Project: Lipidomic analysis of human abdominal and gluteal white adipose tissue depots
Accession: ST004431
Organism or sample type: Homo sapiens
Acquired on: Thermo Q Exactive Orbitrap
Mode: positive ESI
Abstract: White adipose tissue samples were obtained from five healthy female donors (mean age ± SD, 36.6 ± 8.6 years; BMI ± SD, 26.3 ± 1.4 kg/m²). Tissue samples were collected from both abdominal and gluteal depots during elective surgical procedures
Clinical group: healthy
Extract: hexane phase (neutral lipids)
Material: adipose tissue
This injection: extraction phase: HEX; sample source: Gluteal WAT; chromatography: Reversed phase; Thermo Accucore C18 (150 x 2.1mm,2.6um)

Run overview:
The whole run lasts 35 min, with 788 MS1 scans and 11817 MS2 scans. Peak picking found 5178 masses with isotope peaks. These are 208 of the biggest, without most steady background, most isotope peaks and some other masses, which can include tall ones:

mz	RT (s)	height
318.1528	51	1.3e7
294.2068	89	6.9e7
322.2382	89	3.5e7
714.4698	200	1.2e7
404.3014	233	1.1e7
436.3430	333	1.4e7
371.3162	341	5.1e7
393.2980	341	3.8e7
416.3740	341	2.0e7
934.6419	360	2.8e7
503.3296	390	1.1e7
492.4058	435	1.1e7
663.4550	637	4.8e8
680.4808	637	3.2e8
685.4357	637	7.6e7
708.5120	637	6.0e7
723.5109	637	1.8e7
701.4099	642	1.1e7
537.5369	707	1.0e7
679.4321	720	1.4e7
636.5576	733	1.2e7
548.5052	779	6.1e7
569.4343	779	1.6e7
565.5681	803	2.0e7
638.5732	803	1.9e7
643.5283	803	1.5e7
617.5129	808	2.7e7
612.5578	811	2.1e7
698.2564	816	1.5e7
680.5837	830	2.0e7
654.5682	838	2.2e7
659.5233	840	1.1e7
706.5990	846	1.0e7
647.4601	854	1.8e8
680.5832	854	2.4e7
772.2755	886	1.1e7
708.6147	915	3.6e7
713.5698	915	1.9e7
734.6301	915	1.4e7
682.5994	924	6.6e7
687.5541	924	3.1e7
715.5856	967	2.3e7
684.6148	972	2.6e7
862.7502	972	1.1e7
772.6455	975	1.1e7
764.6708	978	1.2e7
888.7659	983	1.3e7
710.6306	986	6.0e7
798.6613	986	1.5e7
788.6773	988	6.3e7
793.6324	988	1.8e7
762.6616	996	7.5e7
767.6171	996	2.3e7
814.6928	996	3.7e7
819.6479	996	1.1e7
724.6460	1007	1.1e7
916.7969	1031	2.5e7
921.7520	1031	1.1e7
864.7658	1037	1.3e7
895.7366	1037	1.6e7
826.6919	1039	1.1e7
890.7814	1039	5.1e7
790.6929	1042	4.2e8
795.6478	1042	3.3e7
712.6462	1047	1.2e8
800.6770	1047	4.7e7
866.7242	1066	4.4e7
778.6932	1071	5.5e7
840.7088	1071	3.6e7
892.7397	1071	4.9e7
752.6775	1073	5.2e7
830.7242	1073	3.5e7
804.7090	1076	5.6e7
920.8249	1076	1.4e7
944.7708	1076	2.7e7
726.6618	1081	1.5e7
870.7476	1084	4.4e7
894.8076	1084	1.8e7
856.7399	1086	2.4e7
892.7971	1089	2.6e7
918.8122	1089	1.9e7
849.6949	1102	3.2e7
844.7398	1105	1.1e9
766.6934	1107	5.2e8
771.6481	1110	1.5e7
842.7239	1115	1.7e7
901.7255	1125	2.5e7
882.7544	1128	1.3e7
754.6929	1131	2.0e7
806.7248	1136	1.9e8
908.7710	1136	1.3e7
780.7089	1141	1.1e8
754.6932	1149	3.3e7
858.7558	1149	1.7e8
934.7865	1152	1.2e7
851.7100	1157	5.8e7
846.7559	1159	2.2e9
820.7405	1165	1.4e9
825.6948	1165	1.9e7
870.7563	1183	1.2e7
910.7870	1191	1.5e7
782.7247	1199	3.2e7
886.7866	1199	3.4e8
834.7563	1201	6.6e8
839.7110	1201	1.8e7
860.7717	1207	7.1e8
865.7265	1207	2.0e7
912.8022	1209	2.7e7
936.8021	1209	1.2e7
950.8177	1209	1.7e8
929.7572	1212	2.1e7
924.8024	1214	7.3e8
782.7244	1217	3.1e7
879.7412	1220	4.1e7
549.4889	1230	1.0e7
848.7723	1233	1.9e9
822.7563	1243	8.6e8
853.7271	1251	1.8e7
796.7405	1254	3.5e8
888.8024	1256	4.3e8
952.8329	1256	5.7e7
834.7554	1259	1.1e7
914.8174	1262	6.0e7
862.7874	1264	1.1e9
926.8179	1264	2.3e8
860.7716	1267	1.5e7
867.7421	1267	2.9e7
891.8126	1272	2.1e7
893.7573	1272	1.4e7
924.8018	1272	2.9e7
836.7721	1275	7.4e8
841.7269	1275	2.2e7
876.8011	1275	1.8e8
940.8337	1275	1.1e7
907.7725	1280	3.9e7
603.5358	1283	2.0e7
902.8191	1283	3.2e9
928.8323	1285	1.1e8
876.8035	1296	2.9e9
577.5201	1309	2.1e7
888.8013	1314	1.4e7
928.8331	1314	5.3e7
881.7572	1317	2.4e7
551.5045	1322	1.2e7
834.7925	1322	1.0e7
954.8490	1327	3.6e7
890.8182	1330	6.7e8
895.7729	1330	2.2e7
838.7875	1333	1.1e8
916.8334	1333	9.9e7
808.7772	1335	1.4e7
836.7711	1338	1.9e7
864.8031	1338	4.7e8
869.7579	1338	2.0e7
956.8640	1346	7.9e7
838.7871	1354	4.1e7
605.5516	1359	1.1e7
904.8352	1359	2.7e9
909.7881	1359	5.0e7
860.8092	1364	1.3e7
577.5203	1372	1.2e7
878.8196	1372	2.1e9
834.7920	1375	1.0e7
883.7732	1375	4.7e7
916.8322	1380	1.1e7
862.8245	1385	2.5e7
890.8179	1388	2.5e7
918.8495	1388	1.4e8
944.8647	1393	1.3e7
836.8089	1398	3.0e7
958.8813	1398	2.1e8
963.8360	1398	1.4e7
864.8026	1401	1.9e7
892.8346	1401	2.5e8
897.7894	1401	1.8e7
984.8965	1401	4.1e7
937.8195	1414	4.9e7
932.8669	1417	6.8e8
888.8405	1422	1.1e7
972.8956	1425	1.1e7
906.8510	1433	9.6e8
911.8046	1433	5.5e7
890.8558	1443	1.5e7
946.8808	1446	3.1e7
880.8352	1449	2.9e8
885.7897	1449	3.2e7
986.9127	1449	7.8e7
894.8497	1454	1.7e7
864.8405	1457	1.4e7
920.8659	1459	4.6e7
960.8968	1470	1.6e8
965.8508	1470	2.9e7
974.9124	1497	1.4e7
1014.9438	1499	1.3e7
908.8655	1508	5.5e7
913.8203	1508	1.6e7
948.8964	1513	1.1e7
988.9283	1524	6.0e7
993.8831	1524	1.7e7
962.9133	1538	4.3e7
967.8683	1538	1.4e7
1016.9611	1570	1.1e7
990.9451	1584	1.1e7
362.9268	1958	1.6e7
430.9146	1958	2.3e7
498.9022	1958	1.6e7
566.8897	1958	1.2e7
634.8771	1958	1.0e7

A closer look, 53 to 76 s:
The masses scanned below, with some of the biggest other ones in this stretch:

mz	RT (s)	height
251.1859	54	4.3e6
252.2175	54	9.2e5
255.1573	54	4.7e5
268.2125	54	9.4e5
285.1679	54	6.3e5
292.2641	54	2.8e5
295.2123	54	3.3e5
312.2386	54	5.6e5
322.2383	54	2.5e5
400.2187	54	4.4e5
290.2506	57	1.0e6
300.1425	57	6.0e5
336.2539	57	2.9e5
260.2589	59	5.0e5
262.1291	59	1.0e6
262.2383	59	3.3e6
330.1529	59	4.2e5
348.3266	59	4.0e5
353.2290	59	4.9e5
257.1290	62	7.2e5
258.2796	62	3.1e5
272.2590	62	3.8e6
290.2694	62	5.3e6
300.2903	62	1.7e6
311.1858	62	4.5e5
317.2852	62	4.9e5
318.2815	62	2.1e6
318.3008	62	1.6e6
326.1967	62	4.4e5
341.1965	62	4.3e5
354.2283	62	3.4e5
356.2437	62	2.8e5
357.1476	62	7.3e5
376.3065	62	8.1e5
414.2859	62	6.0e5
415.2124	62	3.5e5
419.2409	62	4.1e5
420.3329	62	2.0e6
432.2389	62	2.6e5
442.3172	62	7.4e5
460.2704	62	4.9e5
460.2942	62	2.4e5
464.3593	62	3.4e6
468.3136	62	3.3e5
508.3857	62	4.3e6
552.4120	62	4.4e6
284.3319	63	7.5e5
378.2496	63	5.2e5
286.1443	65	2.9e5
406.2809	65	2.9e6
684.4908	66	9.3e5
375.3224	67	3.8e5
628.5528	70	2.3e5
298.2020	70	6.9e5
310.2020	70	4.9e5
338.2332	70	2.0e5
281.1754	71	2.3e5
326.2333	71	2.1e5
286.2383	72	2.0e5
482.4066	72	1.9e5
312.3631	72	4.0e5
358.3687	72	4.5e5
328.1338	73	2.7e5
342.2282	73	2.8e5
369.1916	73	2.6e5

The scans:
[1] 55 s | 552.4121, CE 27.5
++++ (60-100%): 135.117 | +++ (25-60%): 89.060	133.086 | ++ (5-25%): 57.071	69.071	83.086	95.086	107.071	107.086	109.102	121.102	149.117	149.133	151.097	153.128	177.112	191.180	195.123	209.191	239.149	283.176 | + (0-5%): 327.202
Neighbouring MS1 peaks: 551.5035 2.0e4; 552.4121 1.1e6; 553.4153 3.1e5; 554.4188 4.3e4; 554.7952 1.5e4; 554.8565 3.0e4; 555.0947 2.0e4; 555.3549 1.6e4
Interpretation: Tentative composition C28H58NO9+. Estimated probability 0.64.
Assigned peaks: 57.071 = C4H9+; 69.071 = C5H9+; 83.086 = C6H11+; 89.060 = C4H9O2+; 95.086 = C7H11+; 107.071 = C4H11O3+; 107.086 = C8H11+; 109.102 = C8H13+; 133.086 = C6H13O3+; 151.097 = C6H15O4+; 153.128 = C10H17O+; 177.112 = C8H17O4+; 191.180 = C14H23+; 195.123 = C8H19O5+; 209.191 = C14H25O+; 239.149 = C10H23O6+; 283.176 = C12H27O7+; 327.202 = C14H31O8+

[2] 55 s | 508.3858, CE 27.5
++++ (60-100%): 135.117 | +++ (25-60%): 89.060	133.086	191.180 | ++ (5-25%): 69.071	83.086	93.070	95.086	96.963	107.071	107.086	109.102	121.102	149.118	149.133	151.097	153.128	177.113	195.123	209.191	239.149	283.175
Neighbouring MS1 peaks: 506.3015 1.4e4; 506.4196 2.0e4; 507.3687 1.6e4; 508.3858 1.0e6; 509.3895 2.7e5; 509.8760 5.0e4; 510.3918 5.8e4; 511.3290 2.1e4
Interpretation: Likely formula C26H50O8 ([M+NH4]+, ion C26H54NO8+). Estimated probability 0.78.
Assigned peaks: 69.071 = C5H9+; 83.086 = C6H11+; 89.060 = C4H9O2+; 93.070 = C7H9+; 95.086 = C7H11+; 107.071 = C4H11O3+; 107.086 = C8H11+; 109.102 = C8H13+; 133.086 = C6H13O3+; 151.097 = C6H15O4+; 153.128 = C10H17O+; 177.113 = C8H17O4+; 191.180 = C14H23+; 195.123 = C8H19O5+; 209.191 = C14H25O+; 239.149 = C10H23O6+

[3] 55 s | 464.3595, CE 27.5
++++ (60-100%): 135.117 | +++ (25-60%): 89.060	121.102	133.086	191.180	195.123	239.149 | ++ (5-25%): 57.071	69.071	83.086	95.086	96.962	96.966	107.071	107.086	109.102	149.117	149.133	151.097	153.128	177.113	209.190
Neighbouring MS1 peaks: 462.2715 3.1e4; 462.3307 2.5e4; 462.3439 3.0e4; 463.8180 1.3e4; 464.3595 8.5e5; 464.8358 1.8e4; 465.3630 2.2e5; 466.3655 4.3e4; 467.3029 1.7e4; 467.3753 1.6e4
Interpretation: Tentative composition C24H50NO7+. This spectrum alone may not be enough to confirm it. Estimated probability 0.81.
Candidates for C24H46O7 [M+NH4]+, with the chance of each: 48% Tetraethylene glycol di(2-ethylhexanoate), CCCCC(CC)C(=O)OCCOCCOCCOCCOC(=O)C(CC)CCCC; 3% 2-[2-[2-(2-octanoyloxyethoxy)ethoxy]ethoxy]ethyl octanoate, CCCCCCCC(=O)OCCOCCOCCOCCOC(=O)CCCCCCC; 49% none of these
Assigned peaks: 57.071 = C4H9+; 69.071 = C5H9+; 83.086 = C6H11+; 95.086 = C7H11+; 107.071 = C4H11O3+; 107.086 = C8H11+; 109.102 = C8H13+; 151.097 = C6H15O4+; 153.128 = C10H17O+; 191.180 = C14H23+; 195.123 = C8H19O5+; 209.190 = C14H25O+; 239.149 = C10H23O6+

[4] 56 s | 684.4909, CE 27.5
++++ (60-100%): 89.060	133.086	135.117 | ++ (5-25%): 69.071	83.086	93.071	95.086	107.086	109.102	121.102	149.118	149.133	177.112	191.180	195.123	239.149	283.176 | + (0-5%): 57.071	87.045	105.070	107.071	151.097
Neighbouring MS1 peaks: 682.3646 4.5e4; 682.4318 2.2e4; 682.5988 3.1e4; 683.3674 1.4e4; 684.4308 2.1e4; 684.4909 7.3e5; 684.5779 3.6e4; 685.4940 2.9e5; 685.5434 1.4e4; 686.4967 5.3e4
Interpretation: Likely formula C34H66O12 ([M+NH4]+, ion C34H70NO12+). Estimated probability 0.70.
Candidates for C34H66O12 [M+NH4]+, with the chance of each: 35% CC(C)CC(C)(C#CC(C)(CC(C)C)OCCOCCOCCOCCOCCO)OCCOCCOCCOCCOCCO; 65% none of these
Assigned peaks: 57.071 = C4H9+; 69.071 = C5H9+; 83.086 = C6H11+; 87.045 = C4H7O2+; 89.060 = C4H9O2+; 93.071 = C7H9+; 95.086 = C7H11+; 105.070 = C8H9+; 107.071 = C4H11O3+; 107.086 = C8H11+; 109.102 = C8H13+; 133.086 = C6H13O3+; 151.097 = C6H15O4+; 177.112 = C8H17O4+; 191.180 = C14H23+; 195.123 = C8H19O5+; 283.176 = C12H27O7+

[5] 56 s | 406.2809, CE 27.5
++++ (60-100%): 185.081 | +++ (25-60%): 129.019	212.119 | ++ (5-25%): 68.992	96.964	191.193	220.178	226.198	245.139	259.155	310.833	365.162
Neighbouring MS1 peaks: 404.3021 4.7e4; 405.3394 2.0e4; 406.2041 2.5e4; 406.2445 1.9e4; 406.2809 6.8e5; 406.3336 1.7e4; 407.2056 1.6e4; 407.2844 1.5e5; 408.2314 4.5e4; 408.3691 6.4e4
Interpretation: [M+NH4]+ of C20H36O7; a weak lead is CCCCCCOC(=O)C(O)(CC(=O)OCCCC)CC(=O)OCCCC or something close to it. Estimated probability 0.52.
Candidates for C20H36O7 [M+NH4]+, with the chance of each: 41% CCCCCCOC(=O)C(O)(CC(=O)OCCCC)CC(=O)OCCCC; 7% CCCCCCOC(=O)CC(O)(CC(=O)OCCCC)C(=O)OCCCC (in silico); 52% none of these
Assigned peaks: 129.019 = C5H5O4+; 185.081 = C9H13O4+; 245.139 = C12H21O5+ loss of C8H19NO2; 259.155 = C13H23O5+ loss of C7H17NO2

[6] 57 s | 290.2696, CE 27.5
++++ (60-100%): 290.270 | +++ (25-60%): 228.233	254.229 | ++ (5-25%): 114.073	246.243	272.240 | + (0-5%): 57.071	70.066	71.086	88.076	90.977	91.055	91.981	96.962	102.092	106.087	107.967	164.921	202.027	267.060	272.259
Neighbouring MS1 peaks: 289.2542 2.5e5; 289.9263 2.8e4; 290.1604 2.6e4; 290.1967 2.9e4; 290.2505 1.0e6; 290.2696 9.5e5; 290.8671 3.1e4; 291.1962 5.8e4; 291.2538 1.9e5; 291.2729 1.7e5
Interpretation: Ion formula C16H36NO3+; adduct and structure open. The spectrum may be mixed.

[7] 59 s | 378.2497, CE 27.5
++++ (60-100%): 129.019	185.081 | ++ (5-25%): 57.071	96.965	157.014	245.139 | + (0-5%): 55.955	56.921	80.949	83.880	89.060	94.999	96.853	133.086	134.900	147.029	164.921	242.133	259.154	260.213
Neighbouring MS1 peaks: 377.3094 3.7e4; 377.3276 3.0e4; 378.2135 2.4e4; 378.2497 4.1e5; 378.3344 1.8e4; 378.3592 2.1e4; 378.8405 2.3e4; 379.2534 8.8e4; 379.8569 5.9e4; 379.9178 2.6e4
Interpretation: Likely Tributyl citrate, CCCCOC(=O)CC(O)(CC(=O)OCCCC)C(=O)OCCCC (C18H32O7, [M+NH4]+). Estimated probability 0.73.
Candidates for C18H32O7 [M+NH4]+, with the chance of each: 73% Tributyl citrate, CCCCOC(=O)CC(O)(CC(=O)OCCCC)C(=O)OCCCC; 5% tris(2-methylpropyl) 2-hydroxypropane-1,2,3-tricarboxylate, CC(C)COC(=O)CC(O)(CC(=O)OCC(C)C)C(=O)OCC(C)C; 3% dibutyl 2-(1-butylperoxyethenyl)-2-hydroxybutanedioate, C=C(OOCCCC)C(O)(CC(=O)OCCCC)C(=O)OCCCC; 19% none of these
Assigned peaks: 57.071 = C4H9+; 89.060 = C4H9O2+; 129.019 = C5H5O4+; 157.014 = C6H5O5+; 185.081 = C9H13O4+; 245.139 = C12H21O5+ loss of C6H15NO2

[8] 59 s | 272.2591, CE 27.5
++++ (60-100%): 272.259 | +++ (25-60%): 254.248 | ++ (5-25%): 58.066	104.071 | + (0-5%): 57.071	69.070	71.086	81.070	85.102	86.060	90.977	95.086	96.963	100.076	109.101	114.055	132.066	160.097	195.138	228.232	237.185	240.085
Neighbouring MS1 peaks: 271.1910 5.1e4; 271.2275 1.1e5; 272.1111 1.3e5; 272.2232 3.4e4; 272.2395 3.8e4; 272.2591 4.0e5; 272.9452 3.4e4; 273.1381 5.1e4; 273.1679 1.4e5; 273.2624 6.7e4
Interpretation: [M+H]+ of C16H33NO2; a weak lead is 2-(Dodecyldimethylammonio)acetate, CCCCCCCCCCCC[N+](C)(C)CC(=O)[O-] or something close to it. Estimated probability 0.69.
Assigned peaks: 57.071 = C4H9+; 58.066 = C3H8N+; 71.086 = C5H11+; 100.076 = C5H10NO+ loss of C11H24O; 104.071 = C4H10NO2+ loss of C12H24; 254.248 = C16H32NO+ loss of H2O; 272.259 = C16H34NO2+ (precursor)

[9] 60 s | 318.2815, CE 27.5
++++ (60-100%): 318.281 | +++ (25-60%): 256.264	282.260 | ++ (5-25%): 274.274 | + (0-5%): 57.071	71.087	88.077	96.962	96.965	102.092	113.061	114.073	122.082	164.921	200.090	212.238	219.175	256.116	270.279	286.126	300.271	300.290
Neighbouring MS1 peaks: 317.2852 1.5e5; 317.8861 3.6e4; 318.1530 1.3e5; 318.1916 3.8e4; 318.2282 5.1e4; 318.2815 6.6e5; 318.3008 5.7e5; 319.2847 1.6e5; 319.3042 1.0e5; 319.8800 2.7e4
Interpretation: Candidate ion formulas, none certain: C18H37FNO2+, score 0.12. Losses from the precursor: 2 H2O to 282.260. The spectrum may be mixed.

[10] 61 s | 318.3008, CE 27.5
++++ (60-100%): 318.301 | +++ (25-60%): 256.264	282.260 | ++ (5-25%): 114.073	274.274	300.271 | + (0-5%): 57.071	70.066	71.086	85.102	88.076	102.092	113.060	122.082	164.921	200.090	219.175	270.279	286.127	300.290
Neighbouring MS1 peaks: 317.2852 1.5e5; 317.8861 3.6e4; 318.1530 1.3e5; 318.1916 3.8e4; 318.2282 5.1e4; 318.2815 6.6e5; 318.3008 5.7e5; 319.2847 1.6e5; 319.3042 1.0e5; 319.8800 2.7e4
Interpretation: Ion formula C18H40NO3+; adduct and structure open. The spectrum may be mixed.

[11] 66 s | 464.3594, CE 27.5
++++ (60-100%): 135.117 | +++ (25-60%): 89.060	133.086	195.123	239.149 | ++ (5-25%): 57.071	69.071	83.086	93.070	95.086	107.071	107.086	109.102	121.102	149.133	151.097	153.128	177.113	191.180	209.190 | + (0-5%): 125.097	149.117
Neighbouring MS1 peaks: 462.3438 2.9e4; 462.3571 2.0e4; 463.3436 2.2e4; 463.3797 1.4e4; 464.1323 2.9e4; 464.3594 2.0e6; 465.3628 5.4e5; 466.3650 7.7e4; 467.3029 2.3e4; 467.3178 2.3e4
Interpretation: Tentative composition C24H50NO7+. This spectrum alone may not be enough to confirm it. Estimated probability 0.81.
Candidates for C24H46O7 [M+NH4]+, with the chance of each: 48% Tetraethylene glycol di(2-ethylhexanoate), CCCCC(CC)C(=O)OCCOCCOCCOCCOC(=O)C(CC)CCCC; 3% 2-[2-[2-(2-octanoyloxyethoxy)ethoxy]ethoxy]ethyl octanoate, CCCCCCCC(=O)OCCOCCOCCOCCOC(=O)CCCCCCC; 49% none of these
Assigned peaks: 57.071 = C4H9+; 69.071 = C5H9+; 83.086 = C6H11+; 93.070 = C7H9+; 95.086 = C7H11+; 107.071 = C4H11O3+; 107.086 = C8H11+; 109.102 = C8H13+; 125.097 = C8H13O+; 151.097 = C6H15O4+; 153.128 = C10H17O+; 191.180 = C14H23+; 195.123 = C8H19O5+; 209.190 = C14H25O+; 239.149 = C10H23O6+

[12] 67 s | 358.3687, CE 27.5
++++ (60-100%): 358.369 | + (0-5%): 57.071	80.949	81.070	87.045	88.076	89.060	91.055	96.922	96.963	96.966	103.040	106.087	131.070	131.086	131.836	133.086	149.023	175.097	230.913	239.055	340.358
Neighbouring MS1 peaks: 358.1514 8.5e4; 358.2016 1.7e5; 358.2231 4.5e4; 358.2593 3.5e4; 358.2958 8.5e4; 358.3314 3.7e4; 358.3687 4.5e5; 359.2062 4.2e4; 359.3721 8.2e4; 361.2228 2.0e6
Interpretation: Ion formula C22H48NO2+; adduct and structure open. The spectrum may be mixed.

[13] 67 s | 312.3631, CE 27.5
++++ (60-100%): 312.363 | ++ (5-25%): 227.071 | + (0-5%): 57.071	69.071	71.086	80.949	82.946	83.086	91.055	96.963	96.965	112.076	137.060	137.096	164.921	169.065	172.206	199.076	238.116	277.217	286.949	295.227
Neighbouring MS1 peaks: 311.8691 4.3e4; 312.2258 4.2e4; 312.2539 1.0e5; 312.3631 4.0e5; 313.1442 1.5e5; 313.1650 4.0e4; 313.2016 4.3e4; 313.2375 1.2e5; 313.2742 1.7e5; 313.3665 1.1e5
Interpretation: Tentative composition C21H46N+. This scan alone may not settle the call.

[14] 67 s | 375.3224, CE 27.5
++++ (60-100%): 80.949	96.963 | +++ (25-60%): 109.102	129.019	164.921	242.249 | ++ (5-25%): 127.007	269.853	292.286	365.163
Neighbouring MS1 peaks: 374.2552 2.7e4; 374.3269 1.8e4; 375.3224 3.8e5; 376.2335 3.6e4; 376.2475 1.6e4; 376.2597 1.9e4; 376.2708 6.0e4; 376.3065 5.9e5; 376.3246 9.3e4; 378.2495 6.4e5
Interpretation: Tentative composition C20H43N2O4+. This ion alone may not settle the call. Much of the strong signal is not assigned to this ion.

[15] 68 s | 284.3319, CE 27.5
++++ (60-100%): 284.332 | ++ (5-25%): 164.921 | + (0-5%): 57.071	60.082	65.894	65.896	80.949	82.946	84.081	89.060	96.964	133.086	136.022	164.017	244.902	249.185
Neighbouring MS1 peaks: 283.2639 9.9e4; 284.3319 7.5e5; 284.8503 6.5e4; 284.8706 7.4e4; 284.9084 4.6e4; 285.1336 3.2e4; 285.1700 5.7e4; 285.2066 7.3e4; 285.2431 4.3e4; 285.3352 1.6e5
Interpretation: Tentative composition C19H42N+.

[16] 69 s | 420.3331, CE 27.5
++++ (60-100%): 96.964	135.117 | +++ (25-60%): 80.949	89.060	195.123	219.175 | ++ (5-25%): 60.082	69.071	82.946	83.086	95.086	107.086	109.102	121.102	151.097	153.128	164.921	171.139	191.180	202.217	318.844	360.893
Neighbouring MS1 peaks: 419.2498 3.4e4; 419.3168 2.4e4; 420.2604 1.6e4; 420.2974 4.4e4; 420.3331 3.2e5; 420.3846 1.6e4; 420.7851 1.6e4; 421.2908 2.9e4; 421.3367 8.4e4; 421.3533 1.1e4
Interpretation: Likely formula C22H42O6 ([M+NH4]+, ion C22H46NO6+). This scan alone may not settle the call. Estimated probability 0.85.
Assigned peaks: 69.071 = C5H9+; 83.086 = C6H11+; 95.086 = C7H11+; 107.086 = C8H11+; 109.102 = C8H13+; 151.097 = C6H15O4+; 153.128 = C10H17O+; 171.139 = C10H19O2+; 191.180 = C14H23+; 195.123 = C8H19O5+; 202.217 = C12H28NO+; 219.175 = C15H23O+

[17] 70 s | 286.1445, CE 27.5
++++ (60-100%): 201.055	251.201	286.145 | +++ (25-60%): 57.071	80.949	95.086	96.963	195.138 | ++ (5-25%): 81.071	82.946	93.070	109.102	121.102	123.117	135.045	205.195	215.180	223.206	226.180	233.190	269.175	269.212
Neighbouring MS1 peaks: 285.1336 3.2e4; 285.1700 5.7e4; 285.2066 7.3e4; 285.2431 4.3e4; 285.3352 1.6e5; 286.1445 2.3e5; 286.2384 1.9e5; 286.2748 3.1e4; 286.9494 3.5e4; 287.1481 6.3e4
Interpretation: Tentative composition C17H20NO3+. The spectrum may be mixed.

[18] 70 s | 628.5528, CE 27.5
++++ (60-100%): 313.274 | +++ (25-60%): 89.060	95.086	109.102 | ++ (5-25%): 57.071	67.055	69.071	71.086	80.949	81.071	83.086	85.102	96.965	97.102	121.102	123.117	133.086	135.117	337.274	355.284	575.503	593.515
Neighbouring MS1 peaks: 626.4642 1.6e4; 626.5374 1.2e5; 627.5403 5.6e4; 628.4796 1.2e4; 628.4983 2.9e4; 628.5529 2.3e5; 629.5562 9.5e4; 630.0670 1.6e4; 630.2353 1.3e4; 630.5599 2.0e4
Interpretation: Ion formula C37H74NO6+; adduct and structure open. Estimated probability 0.95. Class: Glycerolipids.
Assigned peaks: 57.071 = C4H9+; 67.055 = C5H7+; 69.071 = C5H9+; 71.086 = C5H11+; 81.071 = C6H9+; 83.086 = C6H11+; 85.102 = C6H13+; 95.086 = C7H11+; 97.102 = C7H13+; 109.102 = C8H13+; 593.515 = C37H69O5+ loss of H2O + NH3

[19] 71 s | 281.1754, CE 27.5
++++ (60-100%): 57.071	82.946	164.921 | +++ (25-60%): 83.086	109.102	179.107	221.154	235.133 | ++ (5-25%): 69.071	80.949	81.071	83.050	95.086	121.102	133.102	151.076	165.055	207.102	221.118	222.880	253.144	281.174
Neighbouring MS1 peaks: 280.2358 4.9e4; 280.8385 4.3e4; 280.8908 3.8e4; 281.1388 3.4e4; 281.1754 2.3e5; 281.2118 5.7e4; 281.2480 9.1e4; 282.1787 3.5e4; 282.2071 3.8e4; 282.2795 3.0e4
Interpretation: Likely formula C16H24O4 ([M+H]+, ion C16H25O4+). Estimated probability 0.78. The spectrum may be mixed.
Assigned peaks: 57.071 = C4H9+; 69.071 = C5H9+; 81.071 = C6H9+; 83.050 = C5H7O+ loss of C11H18O3; 83.086 = C6H11+ loss of C10H14O4; 95.086 = C7H11+ loss of C9H14O4; 109.102 = C8H13+ loss of C8H12O4; 133.102 = C10H13+ loss of C6H12O4; 151.076 = C9H11O2+ loss of C7H14O2; 165.055 = C9H9O3+ loss of C7H16O; 179.107 = C11H15O2+ loss of C5H10O2; 207.102 = C12H15O3+ loss of C4H10O; 221.118 = C13H17O3+ loss of C3H8O; 221.154 = C14H21O2+ loss of C2H4O2; 235.133 = C14H19O3+ loss of C2H6O; 253.144 = C14H21O4+ loss of C2H4; 281.174 = C16H25O4+ (precursor)

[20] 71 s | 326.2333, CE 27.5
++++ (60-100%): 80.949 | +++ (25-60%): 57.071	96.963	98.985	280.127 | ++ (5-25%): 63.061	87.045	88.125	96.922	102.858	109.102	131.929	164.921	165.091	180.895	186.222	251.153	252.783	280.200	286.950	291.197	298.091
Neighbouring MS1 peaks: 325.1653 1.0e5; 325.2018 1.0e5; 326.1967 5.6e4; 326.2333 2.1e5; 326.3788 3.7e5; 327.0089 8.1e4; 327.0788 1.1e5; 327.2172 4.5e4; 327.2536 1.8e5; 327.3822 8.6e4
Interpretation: Tentative composition C18H32NO4+. This scan alone may not settle the call. The spectrum may be mixed.

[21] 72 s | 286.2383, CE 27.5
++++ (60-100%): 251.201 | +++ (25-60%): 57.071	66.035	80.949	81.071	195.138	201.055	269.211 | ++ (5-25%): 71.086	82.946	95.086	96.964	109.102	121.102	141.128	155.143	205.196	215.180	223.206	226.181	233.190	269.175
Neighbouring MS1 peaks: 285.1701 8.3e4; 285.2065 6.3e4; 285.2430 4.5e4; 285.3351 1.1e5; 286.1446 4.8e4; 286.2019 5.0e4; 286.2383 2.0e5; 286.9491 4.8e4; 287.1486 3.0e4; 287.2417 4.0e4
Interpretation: Likely formula C16H28O3 ([M+NH4]+, ion C16H32NO3+). Estimated probability 0.85. The spectrum may be mixed.
Assigned peaks: 57.071 = C4H9+; 71.086 = C5H11+; 81.071 = C6H9+; 95.086 = C7H11+ loss of C9H21NO3; 109.102 = C8H13+ loss of C8H19NO3; 141.128 = C9H17O+ loss of C7H15NO2; 155.143 = C10H19O+ loss of C6H13NO2; 205.196 = C15H25+; 215.180 = C16H23+; 223.206 = C15H27O+ loss of CH5NO2; 226.181 = C13H24NO2+ loss of C3H8O; 233.190 = C16H25O+ loss of 2 H2O + NH3; 251.201 = C16H27O2+ loss of H2O + NH3

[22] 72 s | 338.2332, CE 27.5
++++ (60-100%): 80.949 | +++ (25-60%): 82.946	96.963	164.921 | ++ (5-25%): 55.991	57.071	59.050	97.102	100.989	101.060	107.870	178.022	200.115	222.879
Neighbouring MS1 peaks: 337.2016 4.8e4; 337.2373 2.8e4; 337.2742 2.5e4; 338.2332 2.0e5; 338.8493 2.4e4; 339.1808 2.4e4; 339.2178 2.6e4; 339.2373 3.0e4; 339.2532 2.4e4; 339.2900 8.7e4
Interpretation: Ion formula C19H32NO4+; adduct and structure open. This ion alone may not settle the call. Much of the strong signal is not assigned to this ion.

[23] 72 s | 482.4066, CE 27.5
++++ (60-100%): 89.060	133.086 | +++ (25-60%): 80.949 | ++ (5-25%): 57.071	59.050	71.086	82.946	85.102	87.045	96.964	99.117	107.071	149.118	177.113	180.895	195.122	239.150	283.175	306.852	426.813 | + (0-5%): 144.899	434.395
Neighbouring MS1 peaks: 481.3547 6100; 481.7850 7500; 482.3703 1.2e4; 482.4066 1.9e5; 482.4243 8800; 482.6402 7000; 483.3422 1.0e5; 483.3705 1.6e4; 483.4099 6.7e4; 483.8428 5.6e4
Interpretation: Likely formula C25H52O7 ([M+NH4]+, ion C25H56NO7+). Estimated probability 0.88.
Candidates for C25H52O7 [M+NH4]+, with the chance of each: 23% CCCCCCCCCCCCCOCCOCCOCCOCCOCCOCCO; 6% CCCCCCCCCCCC(C)OCCOCCOCCOCCOCCOCCO (in silico); 71% none of these
Assigned peaks: 57.071 = C4H9+; 59.050 = C3H7O+; 71.086 = C5H11+; 85.102 = C6H13+; 87.045 = C4H7O2+; 99.117 = C7H15+; 107.071 = C4H11O3+; 239.150 = C10H23O6+

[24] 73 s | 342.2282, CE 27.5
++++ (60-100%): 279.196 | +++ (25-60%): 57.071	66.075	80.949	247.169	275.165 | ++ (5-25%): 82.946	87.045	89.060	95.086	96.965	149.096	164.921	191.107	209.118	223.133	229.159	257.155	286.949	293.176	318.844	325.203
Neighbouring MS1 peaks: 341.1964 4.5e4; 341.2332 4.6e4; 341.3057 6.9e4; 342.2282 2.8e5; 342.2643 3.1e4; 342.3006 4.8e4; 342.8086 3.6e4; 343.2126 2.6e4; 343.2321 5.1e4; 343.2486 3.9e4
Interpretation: Likely formula C18H28O5 ([M+NH4]+, ion C18H32NO5+). Estimated probability 0.95.
Assigned peaks: 57.071 = C4H9+; 87.045 = C4H7O2+; 95.086 = C7H11+; 149.096 = C10H13O+ loss of C8H19NO4; 209.118 = C12H17O3+ loss of C6H15NO2; 229.159 = C16H21O+; 257.155 = C17H21O2+; 275.165 = C17H23O3+; 279.196 = C17H27O3+ loss of CH5NO2; 293.176 = C17H25O4+; 325.203 = C18H29O5+ loss of NH3

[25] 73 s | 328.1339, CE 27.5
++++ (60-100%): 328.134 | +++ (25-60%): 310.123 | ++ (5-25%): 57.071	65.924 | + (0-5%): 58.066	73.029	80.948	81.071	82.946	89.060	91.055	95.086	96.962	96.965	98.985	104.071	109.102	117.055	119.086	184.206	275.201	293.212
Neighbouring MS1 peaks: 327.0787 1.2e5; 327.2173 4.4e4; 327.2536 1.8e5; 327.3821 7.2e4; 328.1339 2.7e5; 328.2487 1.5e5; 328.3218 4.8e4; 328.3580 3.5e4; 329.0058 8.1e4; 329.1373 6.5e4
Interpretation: Candidate ion formulas, none certain: C22H18NO2+, score 0.87. The first would be C22H17NO2 as [M+H]+. If C22H18NO2+: fragment formulas: 310.123 C22H16NO+, 81.071 C6H9+, 58.066 C3H8N+, 57.071 C4H9+. Losses from the precursor: H2O to 310.123. The spectrum may be mixed.

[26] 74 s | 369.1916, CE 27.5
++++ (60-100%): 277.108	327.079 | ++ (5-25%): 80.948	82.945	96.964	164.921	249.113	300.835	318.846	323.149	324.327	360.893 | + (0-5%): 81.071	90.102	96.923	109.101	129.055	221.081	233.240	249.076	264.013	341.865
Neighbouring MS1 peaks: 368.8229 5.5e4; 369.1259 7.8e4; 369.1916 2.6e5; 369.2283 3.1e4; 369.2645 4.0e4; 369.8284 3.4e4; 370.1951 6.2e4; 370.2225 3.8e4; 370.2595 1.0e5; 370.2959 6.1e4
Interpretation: Likely formula C19H28O7 ([M+H]+, ion C19H29O7+). Much of the strong signal is not assigned to this ion. The spectrum may be mixed.

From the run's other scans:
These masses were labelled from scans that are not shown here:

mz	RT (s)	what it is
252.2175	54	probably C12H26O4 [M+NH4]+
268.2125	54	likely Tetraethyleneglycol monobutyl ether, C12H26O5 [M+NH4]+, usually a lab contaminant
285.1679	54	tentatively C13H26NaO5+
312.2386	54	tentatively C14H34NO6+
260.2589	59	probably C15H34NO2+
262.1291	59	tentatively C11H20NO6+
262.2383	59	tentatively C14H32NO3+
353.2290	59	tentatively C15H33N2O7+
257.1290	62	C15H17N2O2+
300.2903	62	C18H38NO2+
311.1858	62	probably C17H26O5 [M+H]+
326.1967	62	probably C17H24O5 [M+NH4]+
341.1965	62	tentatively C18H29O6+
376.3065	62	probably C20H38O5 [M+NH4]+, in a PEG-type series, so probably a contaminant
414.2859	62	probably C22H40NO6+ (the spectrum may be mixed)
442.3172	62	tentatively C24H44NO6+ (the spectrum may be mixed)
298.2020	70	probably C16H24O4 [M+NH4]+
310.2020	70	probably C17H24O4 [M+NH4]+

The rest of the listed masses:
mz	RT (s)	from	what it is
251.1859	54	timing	probably [M+H]+ of the molecule that gives 268.2125 (likely Tetraethyleneglycol monobutyl ether), usually a lab contaminant
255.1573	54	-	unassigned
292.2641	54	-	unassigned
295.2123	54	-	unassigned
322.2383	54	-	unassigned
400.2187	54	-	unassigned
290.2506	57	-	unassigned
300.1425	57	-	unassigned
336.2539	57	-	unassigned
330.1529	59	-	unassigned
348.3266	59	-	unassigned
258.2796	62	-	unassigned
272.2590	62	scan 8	tentatively 2-(Dodecyldimethylammonio)acetate or an isomer, C16H33NO2 [M+H]+, usually a lab contaminant
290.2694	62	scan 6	probably C16H36NO3+ (the spectrum may be mixed)
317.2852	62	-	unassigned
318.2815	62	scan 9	unassigned
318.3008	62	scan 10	probably C18H40NO3+ (the spectrum may be mixed)
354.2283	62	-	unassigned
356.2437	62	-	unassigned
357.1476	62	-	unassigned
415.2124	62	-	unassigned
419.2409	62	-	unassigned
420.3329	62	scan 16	probably C22H42O6 [M+NH4]+, in a PEG-type series, so probably a contaminant
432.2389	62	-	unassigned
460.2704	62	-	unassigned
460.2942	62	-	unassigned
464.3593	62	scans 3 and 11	tentatively C24H50NO7+, in a PEG-type series, so probably a contaminant
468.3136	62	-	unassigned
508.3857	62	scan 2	probably C26H50O8 [M+NH4]+, in a PEG-type series, so probably a contaminant
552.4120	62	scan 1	tentatively C28H58NO9+, in a PEG-type series, so probably a contaminant
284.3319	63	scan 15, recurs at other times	tentatively C19H42N+ (perhaps background, or a peak's tail)
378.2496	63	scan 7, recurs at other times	likely Tributyl citrate, C18H32O7 [M+NH4]+, usually a lab contaminant (perhaps background, or a peak's tail)
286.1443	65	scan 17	tentatively C17H20NO3+ (the spectrum may be mixed)
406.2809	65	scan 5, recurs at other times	tentatively CCCCCCOC(=O)C(O)(CC(=O)OCCCC)CC(=O)OCCCC or an isomer, C20H36O7 [M+NH4]+, usually a lab contaminant (perhaps background, or a peak's tail)
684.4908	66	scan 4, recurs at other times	probably C34H66O12 [M+NH4]+ (perhaps background, or a peak's tail)
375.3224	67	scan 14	tentatively C20H43N2O4+ (the spectrum may be mixed)
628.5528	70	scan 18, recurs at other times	C37H74NO6+ (perhaps background, or a peak's tail)
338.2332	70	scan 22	probably C19H32NO4+ (the spectrum may be mixed)
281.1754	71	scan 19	probably C16H24O4 [M+H]+ (the spectrum may be mixed)
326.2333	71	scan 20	tentatively C18H32NO4+ (the spectrum may be mixed)
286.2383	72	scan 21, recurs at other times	probably C16H28O3 [M+NH4]+ (the spectrum may be mixed) (perhaps background, or a peak's tail)
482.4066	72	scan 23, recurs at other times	probably C25H52O7 [M+NH4]+ (perhaps background, or a peak's tail)
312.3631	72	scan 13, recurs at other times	tentatively C21H46N+ (perhaps background, or a peak's tail)
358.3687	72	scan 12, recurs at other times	probably C22H48NO2+ (the spectrum may be mixed) (perhaps background, or a peak's tail)
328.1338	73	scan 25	unassigned
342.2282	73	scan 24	probably C18H28O5 [M+NH4]+
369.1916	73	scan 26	probably C19H28O7 [M+H]+ (the spectrum may be mixed)

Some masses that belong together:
- At 54 s, 2 masses probably come from one molecule, likely Tetraethyleneglycol monobutyl ether (C12H26O5), usually a lab contaminant: 268.2125 [M+NH4]+ and 251.1859 [M+H]+.